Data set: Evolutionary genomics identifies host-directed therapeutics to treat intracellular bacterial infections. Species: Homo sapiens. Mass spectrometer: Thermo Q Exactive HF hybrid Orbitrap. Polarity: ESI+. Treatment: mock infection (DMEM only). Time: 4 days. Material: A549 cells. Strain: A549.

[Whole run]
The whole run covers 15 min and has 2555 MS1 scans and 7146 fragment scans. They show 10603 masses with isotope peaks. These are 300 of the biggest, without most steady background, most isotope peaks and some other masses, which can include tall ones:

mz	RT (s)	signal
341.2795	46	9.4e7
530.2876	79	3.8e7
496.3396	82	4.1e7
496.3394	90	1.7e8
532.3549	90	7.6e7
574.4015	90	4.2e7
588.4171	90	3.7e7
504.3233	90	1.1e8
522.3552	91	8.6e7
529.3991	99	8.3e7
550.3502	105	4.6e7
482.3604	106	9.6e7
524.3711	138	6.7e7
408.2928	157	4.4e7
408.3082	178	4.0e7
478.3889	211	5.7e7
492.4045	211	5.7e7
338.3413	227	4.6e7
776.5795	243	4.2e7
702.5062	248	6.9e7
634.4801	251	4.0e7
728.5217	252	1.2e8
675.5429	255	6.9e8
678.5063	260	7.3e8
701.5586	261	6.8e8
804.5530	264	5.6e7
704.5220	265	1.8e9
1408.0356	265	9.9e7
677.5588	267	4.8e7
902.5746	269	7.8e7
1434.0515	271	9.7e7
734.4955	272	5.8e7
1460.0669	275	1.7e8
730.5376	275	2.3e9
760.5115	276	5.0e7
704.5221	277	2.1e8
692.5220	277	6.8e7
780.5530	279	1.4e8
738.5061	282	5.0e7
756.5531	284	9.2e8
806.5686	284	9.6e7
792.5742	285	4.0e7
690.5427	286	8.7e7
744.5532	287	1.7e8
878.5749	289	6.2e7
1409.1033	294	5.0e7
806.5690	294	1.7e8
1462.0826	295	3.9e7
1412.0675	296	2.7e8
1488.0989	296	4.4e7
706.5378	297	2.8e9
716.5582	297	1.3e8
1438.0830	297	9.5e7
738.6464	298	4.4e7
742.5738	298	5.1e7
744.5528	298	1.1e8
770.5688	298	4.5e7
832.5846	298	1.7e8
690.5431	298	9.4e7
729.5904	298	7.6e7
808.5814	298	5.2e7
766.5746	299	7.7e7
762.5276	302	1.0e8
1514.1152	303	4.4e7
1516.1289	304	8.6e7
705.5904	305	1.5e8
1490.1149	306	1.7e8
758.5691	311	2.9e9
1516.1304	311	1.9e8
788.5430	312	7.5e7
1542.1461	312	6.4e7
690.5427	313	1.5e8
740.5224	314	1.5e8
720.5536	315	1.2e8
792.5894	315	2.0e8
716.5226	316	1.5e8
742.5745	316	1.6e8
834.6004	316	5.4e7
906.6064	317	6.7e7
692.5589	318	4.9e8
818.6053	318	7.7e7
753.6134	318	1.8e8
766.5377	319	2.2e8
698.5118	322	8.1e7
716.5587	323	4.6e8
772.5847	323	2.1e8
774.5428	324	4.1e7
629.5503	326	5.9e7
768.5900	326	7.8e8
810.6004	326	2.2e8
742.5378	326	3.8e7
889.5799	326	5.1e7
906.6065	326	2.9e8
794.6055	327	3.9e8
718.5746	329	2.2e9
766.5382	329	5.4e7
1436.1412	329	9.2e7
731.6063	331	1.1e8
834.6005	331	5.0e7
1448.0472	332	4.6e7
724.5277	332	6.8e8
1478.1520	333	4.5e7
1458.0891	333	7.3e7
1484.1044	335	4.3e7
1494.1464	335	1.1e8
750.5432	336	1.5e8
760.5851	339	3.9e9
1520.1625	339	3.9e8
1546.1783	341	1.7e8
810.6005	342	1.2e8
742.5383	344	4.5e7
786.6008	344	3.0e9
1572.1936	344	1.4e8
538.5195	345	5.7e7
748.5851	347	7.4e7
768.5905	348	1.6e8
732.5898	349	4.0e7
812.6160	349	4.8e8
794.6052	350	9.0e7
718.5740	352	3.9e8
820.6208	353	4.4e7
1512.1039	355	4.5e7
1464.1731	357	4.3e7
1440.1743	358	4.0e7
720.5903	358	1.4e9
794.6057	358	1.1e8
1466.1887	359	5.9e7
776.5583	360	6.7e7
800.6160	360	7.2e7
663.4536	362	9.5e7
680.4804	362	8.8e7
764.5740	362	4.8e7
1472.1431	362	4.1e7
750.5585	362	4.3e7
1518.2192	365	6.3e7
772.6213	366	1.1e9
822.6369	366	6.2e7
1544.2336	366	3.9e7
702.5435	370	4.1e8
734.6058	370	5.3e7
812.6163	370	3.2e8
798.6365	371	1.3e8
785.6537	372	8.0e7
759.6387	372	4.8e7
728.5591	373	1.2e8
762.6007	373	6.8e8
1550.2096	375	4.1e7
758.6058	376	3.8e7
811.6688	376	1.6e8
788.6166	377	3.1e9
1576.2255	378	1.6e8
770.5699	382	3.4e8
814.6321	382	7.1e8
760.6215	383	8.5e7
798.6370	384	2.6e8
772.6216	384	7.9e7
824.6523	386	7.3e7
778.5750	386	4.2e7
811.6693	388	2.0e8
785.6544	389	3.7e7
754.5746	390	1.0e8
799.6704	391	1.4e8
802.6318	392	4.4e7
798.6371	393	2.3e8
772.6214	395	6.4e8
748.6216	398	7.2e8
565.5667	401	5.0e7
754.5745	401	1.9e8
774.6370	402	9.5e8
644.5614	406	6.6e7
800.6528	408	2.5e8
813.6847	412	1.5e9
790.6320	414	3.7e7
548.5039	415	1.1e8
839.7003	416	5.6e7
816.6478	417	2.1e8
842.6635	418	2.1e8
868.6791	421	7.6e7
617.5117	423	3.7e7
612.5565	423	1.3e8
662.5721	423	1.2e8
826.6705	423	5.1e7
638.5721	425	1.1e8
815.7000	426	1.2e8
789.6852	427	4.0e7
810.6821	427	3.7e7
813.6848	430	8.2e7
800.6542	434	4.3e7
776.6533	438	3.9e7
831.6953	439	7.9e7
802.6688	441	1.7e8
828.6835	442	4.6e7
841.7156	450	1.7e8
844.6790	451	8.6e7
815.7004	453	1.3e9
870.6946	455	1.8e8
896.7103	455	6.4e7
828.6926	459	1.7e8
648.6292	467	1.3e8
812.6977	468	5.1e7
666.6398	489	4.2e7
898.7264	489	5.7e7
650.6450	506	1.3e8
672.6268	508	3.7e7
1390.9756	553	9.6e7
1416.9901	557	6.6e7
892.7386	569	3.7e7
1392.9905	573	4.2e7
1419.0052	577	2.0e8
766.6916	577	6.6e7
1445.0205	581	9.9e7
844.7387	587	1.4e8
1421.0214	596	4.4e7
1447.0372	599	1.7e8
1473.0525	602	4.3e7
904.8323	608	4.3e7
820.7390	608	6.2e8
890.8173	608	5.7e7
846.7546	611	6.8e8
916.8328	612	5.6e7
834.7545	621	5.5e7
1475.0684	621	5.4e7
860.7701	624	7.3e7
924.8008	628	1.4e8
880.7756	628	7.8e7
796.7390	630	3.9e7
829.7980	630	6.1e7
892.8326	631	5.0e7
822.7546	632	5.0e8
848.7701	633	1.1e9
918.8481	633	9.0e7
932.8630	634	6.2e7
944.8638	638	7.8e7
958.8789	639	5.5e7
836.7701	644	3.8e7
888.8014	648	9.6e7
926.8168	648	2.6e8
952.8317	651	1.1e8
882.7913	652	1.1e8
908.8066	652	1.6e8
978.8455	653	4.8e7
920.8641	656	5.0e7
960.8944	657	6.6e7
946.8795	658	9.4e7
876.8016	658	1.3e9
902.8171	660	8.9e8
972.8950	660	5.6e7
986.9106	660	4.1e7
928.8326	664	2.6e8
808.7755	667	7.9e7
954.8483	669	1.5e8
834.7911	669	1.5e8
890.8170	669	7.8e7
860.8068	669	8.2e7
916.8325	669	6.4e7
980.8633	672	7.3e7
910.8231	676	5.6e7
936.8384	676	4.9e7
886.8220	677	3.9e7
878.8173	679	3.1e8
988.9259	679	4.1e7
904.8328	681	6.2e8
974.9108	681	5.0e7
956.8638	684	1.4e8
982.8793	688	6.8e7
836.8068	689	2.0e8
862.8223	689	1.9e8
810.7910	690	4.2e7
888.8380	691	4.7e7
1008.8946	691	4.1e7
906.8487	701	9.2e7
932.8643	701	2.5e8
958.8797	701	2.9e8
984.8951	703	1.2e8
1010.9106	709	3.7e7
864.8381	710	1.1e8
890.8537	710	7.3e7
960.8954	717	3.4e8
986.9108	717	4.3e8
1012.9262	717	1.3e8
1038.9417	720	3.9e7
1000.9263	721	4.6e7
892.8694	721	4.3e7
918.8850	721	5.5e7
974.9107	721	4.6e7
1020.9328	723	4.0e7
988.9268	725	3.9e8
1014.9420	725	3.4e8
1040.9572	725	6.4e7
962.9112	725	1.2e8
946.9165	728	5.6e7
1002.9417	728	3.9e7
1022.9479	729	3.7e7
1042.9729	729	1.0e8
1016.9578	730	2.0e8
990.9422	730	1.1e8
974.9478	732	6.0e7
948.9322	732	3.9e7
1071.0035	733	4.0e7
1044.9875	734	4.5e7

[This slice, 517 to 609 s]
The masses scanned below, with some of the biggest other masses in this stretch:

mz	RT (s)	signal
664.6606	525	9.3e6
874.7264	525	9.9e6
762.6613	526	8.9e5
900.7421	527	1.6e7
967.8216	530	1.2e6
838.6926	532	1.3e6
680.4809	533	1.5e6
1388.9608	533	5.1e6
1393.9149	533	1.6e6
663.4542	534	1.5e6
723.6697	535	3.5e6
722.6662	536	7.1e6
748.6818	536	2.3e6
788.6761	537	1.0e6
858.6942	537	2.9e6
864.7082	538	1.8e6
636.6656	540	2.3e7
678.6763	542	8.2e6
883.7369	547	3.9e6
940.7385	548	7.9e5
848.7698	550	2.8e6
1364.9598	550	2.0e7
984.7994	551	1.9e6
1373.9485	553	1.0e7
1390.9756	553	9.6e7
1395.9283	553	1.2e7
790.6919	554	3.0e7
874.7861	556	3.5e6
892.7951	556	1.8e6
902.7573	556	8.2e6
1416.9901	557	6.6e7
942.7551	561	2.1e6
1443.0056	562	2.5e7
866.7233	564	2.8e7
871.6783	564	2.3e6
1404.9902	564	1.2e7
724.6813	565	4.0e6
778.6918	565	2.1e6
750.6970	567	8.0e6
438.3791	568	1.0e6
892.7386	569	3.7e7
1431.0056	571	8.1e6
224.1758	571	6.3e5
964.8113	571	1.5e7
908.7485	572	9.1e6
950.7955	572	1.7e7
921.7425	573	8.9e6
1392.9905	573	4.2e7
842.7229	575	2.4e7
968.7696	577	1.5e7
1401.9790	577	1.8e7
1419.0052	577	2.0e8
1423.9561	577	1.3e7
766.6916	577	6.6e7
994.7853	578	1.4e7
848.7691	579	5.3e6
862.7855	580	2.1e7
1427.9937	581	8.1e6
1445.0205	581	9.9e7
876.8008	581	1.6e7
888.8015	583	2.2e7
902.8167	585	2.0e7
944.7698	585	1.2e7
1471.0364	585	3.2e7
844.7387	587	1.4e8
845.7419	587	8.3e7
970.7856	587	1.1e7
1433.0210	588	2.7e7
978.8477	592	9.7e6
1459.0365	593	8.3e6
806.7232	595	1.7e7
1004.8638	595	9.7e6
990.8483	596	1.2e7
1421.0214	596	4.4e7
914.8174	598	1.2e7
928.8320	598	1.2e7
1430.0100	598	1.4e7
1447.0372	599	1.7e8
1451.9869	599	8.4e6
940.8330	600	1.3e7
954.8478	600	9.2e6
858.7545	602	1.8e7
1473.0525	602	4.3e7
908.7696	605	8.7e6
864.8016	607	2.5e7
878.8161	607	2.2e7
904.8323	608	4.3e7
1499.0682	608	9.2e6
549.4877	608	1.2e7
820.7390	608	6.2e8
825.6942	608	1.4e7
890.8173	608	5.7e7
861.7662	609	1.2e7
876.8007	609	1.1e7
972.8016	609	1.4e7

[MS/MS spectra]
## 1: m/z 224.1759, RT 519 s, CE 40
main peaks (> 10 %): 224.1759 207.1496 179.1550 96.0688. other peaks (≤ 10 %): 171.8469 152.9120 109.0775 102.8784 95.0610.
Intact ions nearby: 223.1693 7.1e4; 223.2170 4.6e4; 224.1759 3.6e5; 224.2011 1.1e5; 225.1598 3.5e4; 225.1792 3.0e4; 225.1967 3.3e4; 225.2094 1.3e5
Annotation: Ion formula C12H22N3O+; adduct and structure open.
Peaks:
224.1759 C12H22N3O+ precursor
207.1496 C12H19N2O+ (loss of NH3)
179.1550 C11H19N2+ (loss of CH3NO)
109.0775 C6H9N2+ (loss of C6H13NO)
95.0610 C5H7N2+ (loss of C7H15NO)

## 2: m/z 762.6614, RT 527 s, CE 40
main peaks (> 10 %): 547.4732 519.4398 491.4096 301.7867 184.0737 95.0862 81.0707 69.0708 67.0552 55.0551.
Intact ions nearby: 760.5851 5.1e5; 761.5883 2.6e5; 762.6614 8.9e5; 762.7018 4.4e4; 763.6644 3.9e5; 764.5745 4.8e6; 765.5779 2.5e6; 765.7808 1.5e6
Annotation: Level 4: C47H88NO6+.
Peaks:
95.0862 C7H11+
81.0707 C6H9+
69.0708 C5H9+
67.0552 C5H7+
55.0551 C4H7+

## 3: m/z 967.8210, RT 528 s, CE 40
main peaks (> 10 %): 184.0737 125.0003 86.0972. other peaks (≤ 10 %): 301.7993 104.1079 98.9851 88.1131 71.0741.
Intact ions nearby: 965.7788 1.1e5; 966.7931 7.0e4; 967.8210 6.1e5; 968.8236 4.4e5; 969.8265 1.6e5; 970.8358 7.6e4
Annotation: Tentative composition C57H112N2O7P+.
Peaks:
184.0737 C5H15NO4P+
125.0003 C2H6O4P+
86.0972 C5H12N+

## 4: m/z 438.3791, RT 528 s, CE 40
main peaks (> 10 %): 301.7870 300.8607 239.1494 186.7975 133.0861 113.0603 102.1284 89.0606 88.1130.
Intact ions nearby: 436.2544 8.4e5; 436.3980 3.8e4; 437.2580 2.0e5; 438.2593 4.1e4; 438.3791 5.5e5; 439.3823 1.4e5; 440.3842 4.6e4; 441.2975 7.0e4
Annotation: Tentative composition C23H52NO6+. Class: Organooxygen compounds.
Peaks:
239.1494 C10H23O6+ (loss of C13H29N)
113.0603 C6H9O2+

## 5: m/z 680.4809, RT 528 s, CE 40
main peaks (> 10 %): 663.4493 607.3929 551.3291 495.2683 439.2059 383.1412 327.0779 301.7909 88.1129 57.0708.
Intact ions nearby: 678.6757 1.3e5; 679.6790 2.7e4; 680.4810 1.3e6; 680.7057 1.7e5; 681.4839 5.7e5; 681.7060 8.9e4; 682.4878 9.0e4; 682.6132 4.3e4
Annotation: Tentative composition C42H67NO4P+.
Peaks:
607.3929 C38H56O4P+ (loss of C4H11N)
495.2683 C30H40O4P+ (loss of C12H27N)
439.2059 C26H32O4P+
57.0708 C4H9+

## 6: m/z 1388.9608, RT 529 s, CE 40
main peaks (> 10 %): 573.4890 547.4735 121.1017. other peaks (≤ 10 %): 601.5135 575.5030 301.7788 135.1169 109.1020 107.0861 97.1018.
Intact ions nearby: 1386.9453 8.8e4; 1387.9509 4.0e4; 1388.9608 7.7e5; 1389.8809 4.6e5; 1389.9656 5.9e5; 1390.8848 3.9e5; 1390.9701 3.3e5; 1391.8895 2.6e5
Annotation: Tentative composition C75H140NO17P2+. Another ion of the same compound would help confirm this. Some main peaks are unassigned, so the spectrum may be mixed.

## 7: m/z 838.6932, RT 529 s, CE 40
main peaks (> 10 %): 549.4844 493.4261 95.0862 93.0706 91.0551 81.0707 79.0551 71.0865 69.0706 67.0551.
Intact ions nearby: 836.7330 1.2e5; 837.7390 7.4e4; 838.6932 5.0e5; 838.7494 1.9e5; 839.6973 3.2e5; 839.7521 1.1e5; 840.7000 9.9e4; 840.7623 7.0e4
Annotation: Ion formula C53H92NO6+; adduct and structure open. Class: Glycerolipids.
Peaks:
95.0862 C7H11+
93.0706 C7H9+
91.0551 C7H7+
81.0707 C6H9+
79.0551 C6H7+
71.0865 C5H11+
69.0706 C5H9+
67.0551 C5H7+

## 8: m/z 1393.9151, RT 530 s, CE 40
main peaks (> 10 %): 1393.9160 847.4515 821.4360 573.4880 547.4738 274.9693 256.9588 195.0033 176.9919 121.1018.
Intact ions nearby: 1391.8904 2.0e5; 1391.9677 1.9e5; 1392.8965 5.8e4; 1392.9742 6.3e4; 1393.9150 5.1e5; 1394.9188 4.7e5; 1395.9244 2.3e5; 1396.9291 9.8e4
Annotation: A weak lead: CL 66:5, C75H136O17P2, [M+Na]+. Some main peaks are unassigned, so the spectrum may be mixed.

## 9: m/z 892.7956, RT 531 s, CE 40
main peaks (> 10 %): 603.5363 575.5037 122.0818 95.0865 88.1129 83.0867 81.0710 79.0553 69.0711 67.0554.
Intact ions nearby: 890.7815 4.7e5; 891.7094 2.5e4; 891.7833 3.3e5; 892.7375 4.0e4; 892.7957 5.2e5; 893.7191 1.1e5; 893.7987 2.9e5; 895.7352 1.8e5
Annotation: Fragments with one fitting formula: 122.0818 C4H12NO3+, 95.0865 C7H11+, 88.1129 C5H14N+, 79.0553 C6H7+.

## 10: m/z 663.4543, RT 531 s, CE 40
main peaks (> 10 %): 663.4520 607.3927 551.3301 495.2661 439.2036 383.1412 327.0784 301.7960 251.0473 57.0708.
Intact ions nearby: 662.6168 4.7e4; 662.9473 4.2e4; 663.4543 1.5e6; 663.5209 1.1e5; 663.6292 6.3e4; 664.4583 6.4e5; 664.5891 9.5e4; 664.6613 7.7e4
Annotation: Fragments with one fitting formula: 57.0708 C4H9+.

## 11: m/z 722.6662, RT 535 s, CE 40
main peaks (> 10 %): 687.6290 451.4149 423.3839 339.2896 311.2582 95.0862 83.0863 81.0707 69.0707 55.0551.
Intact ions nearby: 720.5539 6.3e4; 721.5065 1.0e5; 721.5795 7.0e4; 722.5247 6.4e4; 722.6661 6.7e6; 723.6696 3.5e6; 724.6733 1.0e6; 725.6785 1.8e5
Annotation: [M+NH4]+ of DG 42:2, C45H84O5 (rule-based lipid annotation).
Peaks:
95.0862 C7H11+
83.0863 C6H11+
81.0707 C6H9+
69.0707 C5H9+
55.0551 C4H7+

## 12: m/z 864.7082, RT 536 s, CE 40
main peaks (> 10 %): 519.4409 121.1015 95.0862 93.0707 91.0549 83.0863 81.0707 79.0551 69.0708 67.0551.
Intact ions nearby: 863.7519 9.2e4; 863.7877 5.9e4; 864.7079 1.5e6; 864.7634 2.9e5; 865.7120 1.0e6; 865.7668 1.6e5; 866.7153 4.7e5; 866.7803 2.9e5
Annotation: Level 3: TG 52:8 | C55H90O6 | [M+NH4]+.
Peaks:
121.1015 C9H13+
95.0862 C7H11+
93.0707 C7H9+
91.0549 C7H7+
83.0863 C6H11+
81.0707 C6H9+
79.0551 C6H7+
69.0708 C5H9+
67.0551 C5H7+

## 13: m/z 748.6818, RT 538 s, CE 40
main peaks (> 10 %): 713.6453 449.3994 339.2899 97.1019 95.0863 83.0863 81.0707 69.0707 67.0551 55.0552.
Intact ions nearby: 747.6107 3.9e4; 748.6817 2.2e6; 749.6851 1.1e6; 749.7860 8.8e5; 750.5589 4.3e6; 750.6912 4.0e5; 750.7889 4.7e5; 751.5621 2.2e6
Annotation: Lipid: DG 18:1_26:2 (C47H86O5, [M+NH4]+). Double-bond positions are not determined.
Peaks:
97.1019 C7H13+
95.0863 C7H11+
83.0863 C6H11+
81.0707 C6H9+
69.0707 C5H9+
67.0551 C5H7+
55.0552 C4H7+

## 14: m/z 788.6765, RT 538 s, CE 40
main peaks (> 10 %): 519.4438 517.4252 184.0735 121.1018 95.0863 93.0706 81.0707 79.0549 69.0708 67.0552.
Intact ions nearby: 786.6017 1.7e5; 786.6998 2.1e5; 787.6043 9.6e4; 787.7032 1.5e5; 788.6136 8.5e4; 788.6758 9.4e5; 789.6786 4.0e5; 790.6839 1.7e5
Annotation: The ion is best explained as C49H90NO6+.
Peaks:
519.4438 C33H59O4+
121.1018 C9H13+
95.0863 C7H11+
93.0706 C7H9+
81.0707 C6H9+
79.0549 C6H7+
69.0708 C5H9+
67.0552 C5H7+

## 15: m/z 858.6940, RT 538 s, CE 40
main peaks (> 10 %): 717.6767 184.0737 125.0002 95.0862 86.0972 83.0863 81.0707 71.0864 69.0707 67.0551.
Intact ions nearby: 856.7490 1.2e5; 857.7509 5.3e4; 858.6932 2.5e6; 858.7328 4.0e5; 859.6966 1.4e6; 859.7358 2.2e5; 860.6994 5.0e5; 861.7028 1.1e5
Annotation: Ion formula C49H97NO8P+; adduct and structure open. Class: Glycerophospholipids.
Peaks:
184.0737 C5H15NO4P+
125.0002 C2H6O4P+
95.0862 C7H11+
86.0972 C5H12N+
83.0863 C6H11+
81.0707 C6H9+
71.0864 C5H11+
69.0707 C5H9+
67.0551 C5H7+

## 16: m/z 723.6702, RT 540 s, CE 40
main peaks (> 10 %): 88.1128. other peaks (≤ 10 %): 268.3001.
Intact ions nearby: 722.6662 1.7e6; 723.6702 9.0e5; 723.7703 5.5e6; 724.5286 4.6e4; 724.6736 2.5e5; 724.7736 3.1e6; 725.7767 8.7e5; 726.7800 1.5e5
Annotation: Ion formula C45H88NO5+; adduct and structure open. Class: Glycerolipids. The selected precursor is its M+1 isotope peak. The spectrum may be mixed.

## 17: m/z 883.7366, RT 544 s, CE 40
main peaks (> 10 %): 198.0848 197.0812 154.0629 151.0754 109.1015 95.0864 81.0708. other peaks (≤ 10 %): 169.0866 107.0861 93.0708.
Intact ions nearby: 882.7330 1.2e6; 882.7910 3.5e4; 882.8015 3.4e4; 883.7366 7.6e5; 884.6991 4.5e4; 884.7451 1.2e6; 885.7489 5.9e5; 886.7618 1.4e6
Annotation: [M+NH4]+ of C59H92O4; best candidate, uncertain: Ubiquinol, COc1c(O)c(C)c(CC=C(C)CCC=C(C)CCC=C(C)CCC=C(C)CCC=C(C)CCC=C(C)CCC=C(C)CCC=C(C)CCC=C(C)CCC=C(C)C)c(O)c1OC. The selected precursor is its M+1 isotope peak.

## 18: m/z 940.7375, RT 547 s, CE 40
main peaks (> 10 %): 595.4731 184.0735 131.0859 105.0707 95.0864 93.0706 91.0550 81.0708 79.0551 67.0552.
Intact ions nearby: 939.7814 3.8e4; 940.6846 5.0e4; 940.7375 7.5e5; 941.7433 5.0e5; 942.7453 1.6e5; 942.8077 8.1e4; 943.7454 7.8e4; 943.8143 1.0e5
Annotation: triacylglycerol; TG 58:12; C61H94O6; [M+NH4]+.
Peaks:
131.0859 C10H11+
105.0707 C8H9+
95.0864 C7H11+
93.0706 C7H9+
91.0550 C7H7+
81.0708 C6H9+
79.0551 C6H7+
67.0552 C5H7+

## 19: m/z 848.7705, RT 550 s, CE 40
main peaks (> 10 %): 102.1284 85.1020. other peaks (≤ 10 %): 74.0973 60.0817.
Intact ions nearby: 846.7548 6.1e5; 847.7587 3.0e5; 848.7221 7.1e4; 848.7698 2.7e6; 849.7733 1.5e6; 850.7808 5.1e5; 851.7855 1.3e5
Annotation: Ion formula C53H102NO6+; adduct and structure open. Class: Glycerolipids.
Peaks:
85.1020 C6H13+

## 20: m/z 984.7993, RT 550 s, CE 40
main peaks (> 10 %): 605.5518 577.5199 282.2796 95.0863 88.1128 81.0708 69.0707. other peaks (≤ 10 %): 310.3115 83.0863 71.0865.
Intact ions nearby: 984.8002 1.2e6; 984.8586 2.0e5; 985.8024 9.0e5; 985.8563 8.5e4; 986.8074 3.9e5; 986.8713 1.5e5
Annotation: Likely formula C57H110NO9P ([M+H]+, ion C57H111NO9P+). This scan alone may not settle the call.
Peaks:
605.5518 C39H73O4+
310.3115 C20H40NO+
95.0863 C7H11+
88.1128 C5H14N+
83.0863 C6H11+
81.0708 C6H9+
71.0865 C5H11+
69.0707 C5H9+
Candidates for C57H110NO9P [M+H]+, with the chance of each:
CCCCCCCCC=CCCCCCCCC(=O)OC(COC(=O)CCCCCCCCCCCCCCCCC)COP(=O)(O)OCCNC(=O)CCCCCCCCCCCCCCC 0.34
other 0.66

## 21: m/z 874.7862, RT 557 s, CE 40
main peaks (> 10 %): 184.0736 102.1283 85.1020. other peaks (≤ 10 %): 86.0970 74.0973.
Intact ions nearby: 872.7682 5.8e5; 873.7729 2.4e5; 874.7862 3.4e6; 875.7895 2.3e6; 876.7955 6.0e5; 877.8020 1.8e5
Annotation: Ion formula C55H104NO6+; adduct and structure open. Class: Glycerolipids.
Peaks:
85.1020 C6H13+

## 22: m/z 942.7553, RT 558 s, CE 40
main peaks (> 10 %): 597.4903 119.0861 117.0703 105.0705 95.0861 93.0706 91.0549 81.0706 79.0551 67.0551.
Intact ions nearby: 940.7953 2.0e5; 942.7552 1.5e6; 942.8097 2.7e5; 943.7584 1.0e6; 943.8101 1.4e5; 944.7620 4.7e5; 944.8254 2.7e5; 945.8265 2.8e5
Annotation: Ion formula C61H100NO6+; adduct and structure open. Class: Glycerolipids.
Peaks:
597.4903 C39H65O4+
119.0861 C9H11+
117.0703 C9H9+
105.0705 C8H9+
95.0861 C7H11+
93.0706 C7H9+
91.0549 C7H7+
81.0706 C6H9+
79.0551 C6H7+
67.0551 C5H7+

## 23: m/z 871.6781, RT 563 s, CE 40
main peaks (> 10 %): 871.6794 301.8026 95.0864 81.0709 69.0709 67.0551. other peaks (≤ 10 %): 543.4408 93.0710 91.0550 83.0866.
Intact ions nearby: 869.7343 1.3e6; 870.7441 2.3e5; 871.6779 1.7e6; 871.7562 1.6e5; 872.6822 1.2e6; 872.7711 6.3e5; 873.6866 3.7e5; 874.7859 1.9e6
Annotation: Tentative composition C55H92NaO6+.
Peaks:
871.6794 C55H92NaO6+ precursor
543.4408 C33H60NaO4+
95.0864 C7H11+
93.0710 C7H9+
91.0550 C7H7+
83.0866 C6H11+
81.0709 C6H9+
69.0709 C5H9+
67.0551 C5H7+

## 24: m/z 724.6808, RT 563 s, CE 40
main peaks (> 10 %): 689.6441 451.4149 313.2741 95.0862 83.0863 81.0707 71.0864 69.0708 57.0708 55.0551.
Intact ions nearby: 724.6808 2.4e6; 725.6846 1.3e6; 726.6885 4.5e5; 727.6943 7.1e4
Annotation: Fragments are those of a diacylglycerol. Mass fits DG 16:0_26:1, C45H86O5, as [M+NH4]+.
Peaks:
95.0862 C7H11+
83.0863 C6H11+
81.0707 C6H9+
71.0864 C5H11+
69.0708 C5H9+
57.0708 C4H9+
55.0551 C4H7+

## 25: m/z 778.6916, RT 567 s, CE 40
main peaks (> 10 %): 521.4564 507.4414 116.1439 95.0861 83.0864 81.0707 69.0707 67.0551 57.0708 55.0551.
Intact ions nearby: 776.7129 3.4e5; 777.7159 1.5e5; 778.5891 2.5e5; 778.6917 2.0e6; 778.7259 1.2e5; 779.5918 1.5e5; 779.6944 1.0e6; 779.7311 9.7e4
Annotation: Ion formula C48H92NO6+; adduct and structure open. Class: Glycerolipids.
Peaks:
95.0861 C7H11+
83.0864 C6H11+
81.0707 C6H9+
69.0707 C5H9+
67.0551 C5H7+
57.0708 C4H9+
55.0551 C4H7+

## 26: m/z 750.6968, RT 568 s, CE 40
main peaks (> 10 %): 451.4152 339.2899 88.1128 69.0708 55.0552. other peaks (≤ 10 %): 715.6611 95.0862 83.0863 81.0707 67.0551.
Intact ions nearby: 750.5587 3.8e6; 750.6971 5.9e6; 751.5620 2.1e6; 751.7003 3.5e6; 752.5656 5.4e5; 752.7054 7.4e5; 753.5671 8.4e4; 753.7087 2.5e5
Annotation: Ion formula C47H92NO5+; adduct and structure open. Class: Glycerolipids.
Peaks:
95.0862 C7H11+
83.0863 C6H11+
81.0707 C6H9+
69.0708 C5H9+
67.0551 C5H7+
55.0552 C4H7+

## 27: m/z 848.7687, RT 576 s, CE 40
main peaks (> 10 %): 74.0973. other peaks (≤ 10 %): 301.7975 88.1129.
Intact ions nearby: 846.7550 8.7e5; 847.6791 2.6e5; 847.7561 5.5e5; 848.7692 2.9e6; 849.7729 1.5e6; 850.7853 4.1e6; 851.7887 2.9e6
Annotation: Ion formula C53H102NO6+; adduct and structure open. Class: Glycerolipids.

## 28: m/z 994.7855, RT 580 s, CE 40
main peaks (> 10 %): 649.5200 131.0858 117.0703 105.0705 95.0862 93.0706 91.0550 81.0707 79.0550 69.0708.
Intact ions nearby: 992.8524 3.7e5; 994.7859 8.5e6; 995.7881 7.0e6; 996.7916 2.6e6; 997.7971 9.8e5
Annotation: Lipid: TG 62:13 (C65H100O6, [M+NH4]+). Sum composition; the individual chains are not resolved.
Peaks:
131.0858 C10H11+
117.0703 C9H9+
105.0705 C8H9+
95.0862 C7H11+
93.0706 C7H9+
91.0550 C7H7+
81.0707 C6H9+
79.0550 C6H7+
69.0708 C5H9+

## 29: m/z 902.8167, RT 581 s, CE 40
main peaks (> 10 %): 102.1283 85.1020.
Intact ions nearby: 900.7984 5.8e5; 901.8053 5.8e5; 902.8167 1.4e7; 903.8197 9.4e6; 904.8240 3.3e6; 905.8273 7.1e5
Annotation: Ion formula C57H108NO6+; adduct and structure open. Class: Glycerolipids.
Peaks:
85.1020 C6H13+

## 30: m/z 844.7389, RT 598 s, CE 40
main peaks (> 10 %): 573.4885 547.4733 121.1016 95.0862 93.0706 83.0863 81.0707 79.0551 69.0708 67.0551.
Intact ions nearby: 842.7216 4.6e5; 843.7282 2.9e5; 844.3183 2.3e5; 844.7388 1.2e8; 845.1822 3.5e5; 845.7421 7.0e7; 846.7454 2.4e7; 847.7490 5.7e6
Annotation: Lipid: TG 50:4 (C53H94O6, [M+NH4]+).
Peaks:
121.1016 C9H13+
95.0862 C7H11+
93.0706 C7H9+
83.0863 C6H11+
81.0707 C6H9+
79.0551 C6H7+
69.0708 C5H9+
67.0551 C5H7+

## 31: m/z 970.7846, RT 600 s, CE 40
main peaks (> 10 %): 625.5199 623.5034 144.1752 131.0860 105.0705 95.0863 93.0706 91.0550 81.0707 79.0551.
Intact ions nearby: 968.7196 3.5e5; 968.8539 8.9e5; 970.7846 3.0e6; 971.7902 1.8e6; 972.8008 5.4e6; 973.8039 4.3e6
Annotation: Ion formula C63H104NO6+; adduct and structure open. Class: Glycerolipids.
Peaks:
131.0860 C10H11+
105.0705 C8H9+
95.0863 C7H11+
93.0706 C7H9+
91.0550 C7H7+
81.0707 C6H9+
79.0551 C6H7+

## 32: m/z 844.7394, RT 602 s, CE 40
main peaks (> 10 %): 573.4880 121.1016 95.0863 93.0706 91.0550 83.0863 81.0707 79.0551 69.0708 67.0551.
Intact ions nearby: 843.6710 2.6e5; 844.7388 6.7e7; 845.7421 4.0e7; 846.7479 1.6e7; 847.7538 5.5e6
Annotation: triacylglycerol; TG 50:4; C53H94O6; [M+NH4]+.
Peaks:
121.1016 C9H13+
95.0863 C7H11+
93.0706 C7H9+
91.0550 C7H7+
83.0863 C6H11+
81.0707 C6H9+
79.0551 C6H7+
69.0708 C5H9+
67.0551 C5H7+

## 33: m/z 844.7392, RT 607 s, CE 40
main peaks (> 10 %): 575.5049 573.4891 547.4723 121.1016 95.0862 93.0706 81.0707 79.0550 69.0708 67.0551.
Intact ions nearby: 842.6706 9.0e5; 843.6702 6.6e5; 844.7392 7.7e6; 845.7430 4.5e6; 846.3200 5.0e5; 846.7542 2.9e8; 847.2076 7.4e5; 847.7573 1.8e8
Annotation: Level 3: TG 50:4 | C53H94O6 | [M+NH4]+.
Peaks:
575.5049 C37H67O4+
573.4891 C37H65O4+
121.1016 C9H13+
95.0862 C7H11+
93.0706 C7H9+
81.0707 C6H9+
79.0550 C6H7+
69.0708 C5H9+
67.0551 C5H7+

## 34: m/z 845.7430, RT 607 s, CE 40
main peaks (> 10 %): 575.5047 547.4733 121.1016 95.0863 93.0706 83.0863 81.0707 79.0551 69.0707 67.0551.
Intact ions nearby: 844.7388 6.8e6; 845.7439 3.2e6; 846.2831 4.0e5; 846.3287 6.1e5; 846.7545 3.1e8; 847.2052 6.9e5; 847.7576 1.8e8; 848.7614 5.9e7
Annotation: Tentative composition C53H98NO6+.

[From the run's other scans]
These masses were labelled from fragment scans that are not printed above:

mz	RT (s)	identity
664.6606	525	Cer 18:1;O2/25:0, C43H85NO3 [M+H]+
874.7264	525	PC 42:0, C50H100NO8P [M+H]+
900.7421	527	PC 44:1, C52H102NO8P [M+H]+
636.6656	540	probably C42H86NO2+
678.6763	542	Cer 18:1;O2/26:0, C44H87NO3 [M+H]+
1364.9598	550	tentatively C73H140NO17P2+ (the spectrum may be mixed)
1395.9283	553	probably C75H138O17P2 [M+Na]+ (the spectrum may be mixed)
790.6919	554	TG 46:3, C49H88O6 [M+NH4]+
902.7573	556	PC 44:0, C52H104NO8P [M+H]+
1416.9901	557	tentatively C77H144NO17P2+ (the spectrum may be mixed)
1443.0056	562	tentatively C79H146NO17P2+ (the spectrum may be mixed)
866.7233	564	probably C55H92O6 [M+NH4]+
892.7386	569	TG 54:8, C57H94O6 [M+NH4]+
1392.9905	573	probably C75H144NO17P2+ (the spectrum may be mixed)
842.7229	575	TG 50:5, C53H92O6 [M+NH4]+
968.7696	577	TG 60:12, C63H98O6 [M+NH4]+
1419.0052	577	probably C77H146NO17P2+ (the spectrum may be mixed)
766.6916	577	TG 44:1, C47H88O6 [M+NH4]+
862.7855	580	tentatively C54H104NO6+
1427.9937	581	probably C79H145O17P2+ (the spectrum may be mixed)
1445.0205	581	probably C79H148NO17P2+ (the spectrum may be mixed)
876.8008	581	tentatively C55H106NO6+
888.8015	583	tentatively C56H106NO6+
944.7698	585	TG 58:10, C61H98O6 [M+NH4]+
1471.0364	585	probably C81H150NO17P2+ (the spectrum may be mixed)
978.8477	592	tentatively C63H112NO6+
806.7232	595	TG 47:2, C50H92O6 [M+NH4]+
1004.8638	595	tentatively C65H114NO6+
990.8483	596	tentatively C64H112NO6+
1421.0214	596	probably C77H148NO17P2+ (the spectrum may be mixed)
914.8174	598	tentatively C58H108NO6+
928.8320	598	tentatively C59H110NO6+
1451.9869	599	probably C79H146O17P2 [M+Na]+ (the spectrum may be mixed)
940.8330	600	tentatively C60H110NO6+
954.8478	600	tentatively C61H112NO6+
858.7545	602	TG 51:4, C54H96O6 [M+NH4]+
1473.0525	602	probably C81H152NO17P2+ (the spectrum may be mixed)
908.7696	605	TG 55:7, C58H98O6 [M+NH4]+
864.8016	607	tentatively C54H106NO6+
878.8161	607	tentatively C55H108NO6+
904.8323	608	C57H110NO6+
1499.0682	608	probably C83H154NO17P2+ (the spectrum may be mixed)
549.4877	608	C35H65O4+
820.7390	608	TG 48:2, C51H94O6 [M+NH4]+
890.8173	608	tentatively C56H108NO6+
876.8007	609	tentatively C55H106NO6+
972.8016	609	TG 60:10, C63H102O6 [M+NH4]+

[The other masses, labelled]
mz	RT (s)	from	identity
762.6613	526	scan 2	C47H88NO6+
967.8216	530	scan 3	tentatively C57H112N2O7P+
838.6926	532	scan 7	C53H92NO6+
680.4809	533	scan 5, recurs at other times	tentatively C42H67NO4P+ (perhaps background, or a peak's tail)
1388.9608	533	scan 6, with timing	probably [M+NH4]+ of the molecule that gives 1393.9149 (tentatively CL 66:5)
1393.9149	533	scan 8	tentatively CL 66:5, C75H136O17P2 [M+Na]+ (the spectrum may be mixed)
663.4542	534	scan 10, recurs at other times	unlabelled (perhaps background, or a peak's tail)
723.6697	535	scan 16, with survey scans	probably an isotope peak of 722.6662
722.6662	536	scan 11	DG 42:2, C45H84O5 [M+NH4]+
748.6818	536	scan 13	DG 18:1_26:2, C47H86O5 [M+NH4]+
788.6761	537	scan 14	C49H90NO6+
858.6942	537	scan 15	C49H97NO8P+
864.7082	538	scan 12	TG 52:8, C55H90O6 [M+NH4]+
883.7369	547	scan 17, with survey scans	probably an isotope peak of 882.7335
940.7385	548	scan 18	TG 58:12, C61H94O6 [M+NH4]+
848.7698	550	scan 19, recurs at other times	C53H102NO6+ (perhaps background, or a peak's tail)
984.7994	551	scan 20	probably C57H110NO9P [M+H]+
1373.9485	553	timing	probably [M+H]+ of the molecule that gives 1395.9283 (C75H138O17P2)
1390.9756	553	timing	probably [M+NH4]+ of the molecule that gives 1395.9283 (C75H138O17P2)
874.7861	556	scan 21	C55H104NO6+
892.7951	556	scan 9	unlabelled
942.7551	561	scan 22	C61H100NO6+
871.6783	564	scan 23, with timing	probably [M+Na]+ of the molecule that gives 866.7233 (C55H92O6)
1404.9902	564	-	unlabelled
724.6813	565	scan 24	DG 16:0_26:1, C45H86O5 [M+NH4]+
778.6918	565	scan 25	C48H92NO6+
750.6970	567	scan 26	C47H92NO5+
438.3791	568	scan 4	tentatively C23H52NO6+
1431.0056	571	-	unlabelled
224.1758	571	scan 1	C12H22N3O+
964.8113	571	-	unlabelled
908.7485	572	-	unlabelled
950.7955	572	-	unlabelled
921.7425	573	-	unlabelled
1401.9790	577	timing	probably [M+H]+ of the molecule that gives 1419.0052 (C77H142O17P2)
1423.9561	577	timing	probably [M+Na]+ of the molecule that gives 1419.0052 (C77H142O17P2)
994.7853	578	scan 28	TG 62:13, C65H100O6 [M+NH4]+
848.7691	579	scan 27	C53H102NO6+
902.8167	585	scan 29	C57H108NO6+
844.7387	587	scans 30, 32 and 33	TG 50:4, C53H94O6 [M+NH4]+
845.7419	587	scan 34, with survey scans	probably an isotope peak of 844.7387
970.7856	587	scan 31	C63H104NO6+
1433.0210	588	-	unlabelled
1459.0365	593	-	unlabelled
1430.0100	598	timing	probably [M+H]+ of the molecule that gives 1451.9869 (C79H146O17P2)
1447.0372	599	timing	probably [M+NH4]+ of the molecule that gives 1451.9869 (C79H146O17P2)
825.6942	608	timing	probably [M+Na]+ of the molecule that gives 820.7390 (TG 48:2)
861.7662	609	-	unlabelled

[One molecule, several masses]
- At 533 s, 2 masses probably come from one molecule, tentatively CL 66:5 (C75H136O17P2): 1393.9149 [M+Na]+ and 1388.9608 [M+NH4]+.
- At 553 s, 3 masses probably come from one molecule, C75H138O17P2: 1395.9283 [M+Na]+, 1373.9485 [M+H]+ and 1390.9756 [M+NH4]+.
- At 564 s, 2 masses probably come from one molecule, C55H92O6: 866.7233 [M+NH4]+ and 871.6783 [M+Na]+.
- At 577 s, 3 masses probably come from one molecule, C77H142O17P2: 1419.0052 [M+NH4]+, 1401.9790 [M+H]+ and 1423.9561 [M+Na]+.
- At 599 s, 3 masses probably come from one molecule, C79H146O17P2: 1451.9869 [M+Na]+, 1430.0100 [M+H]+ and 1447.0372 [M+NH4]+.
- At 608 s, 2 masses probably come from one molecule, TG 48:2 (C51H94O6): 820.7390 [M+NH4]+ and 825.6942 [M+Na]+.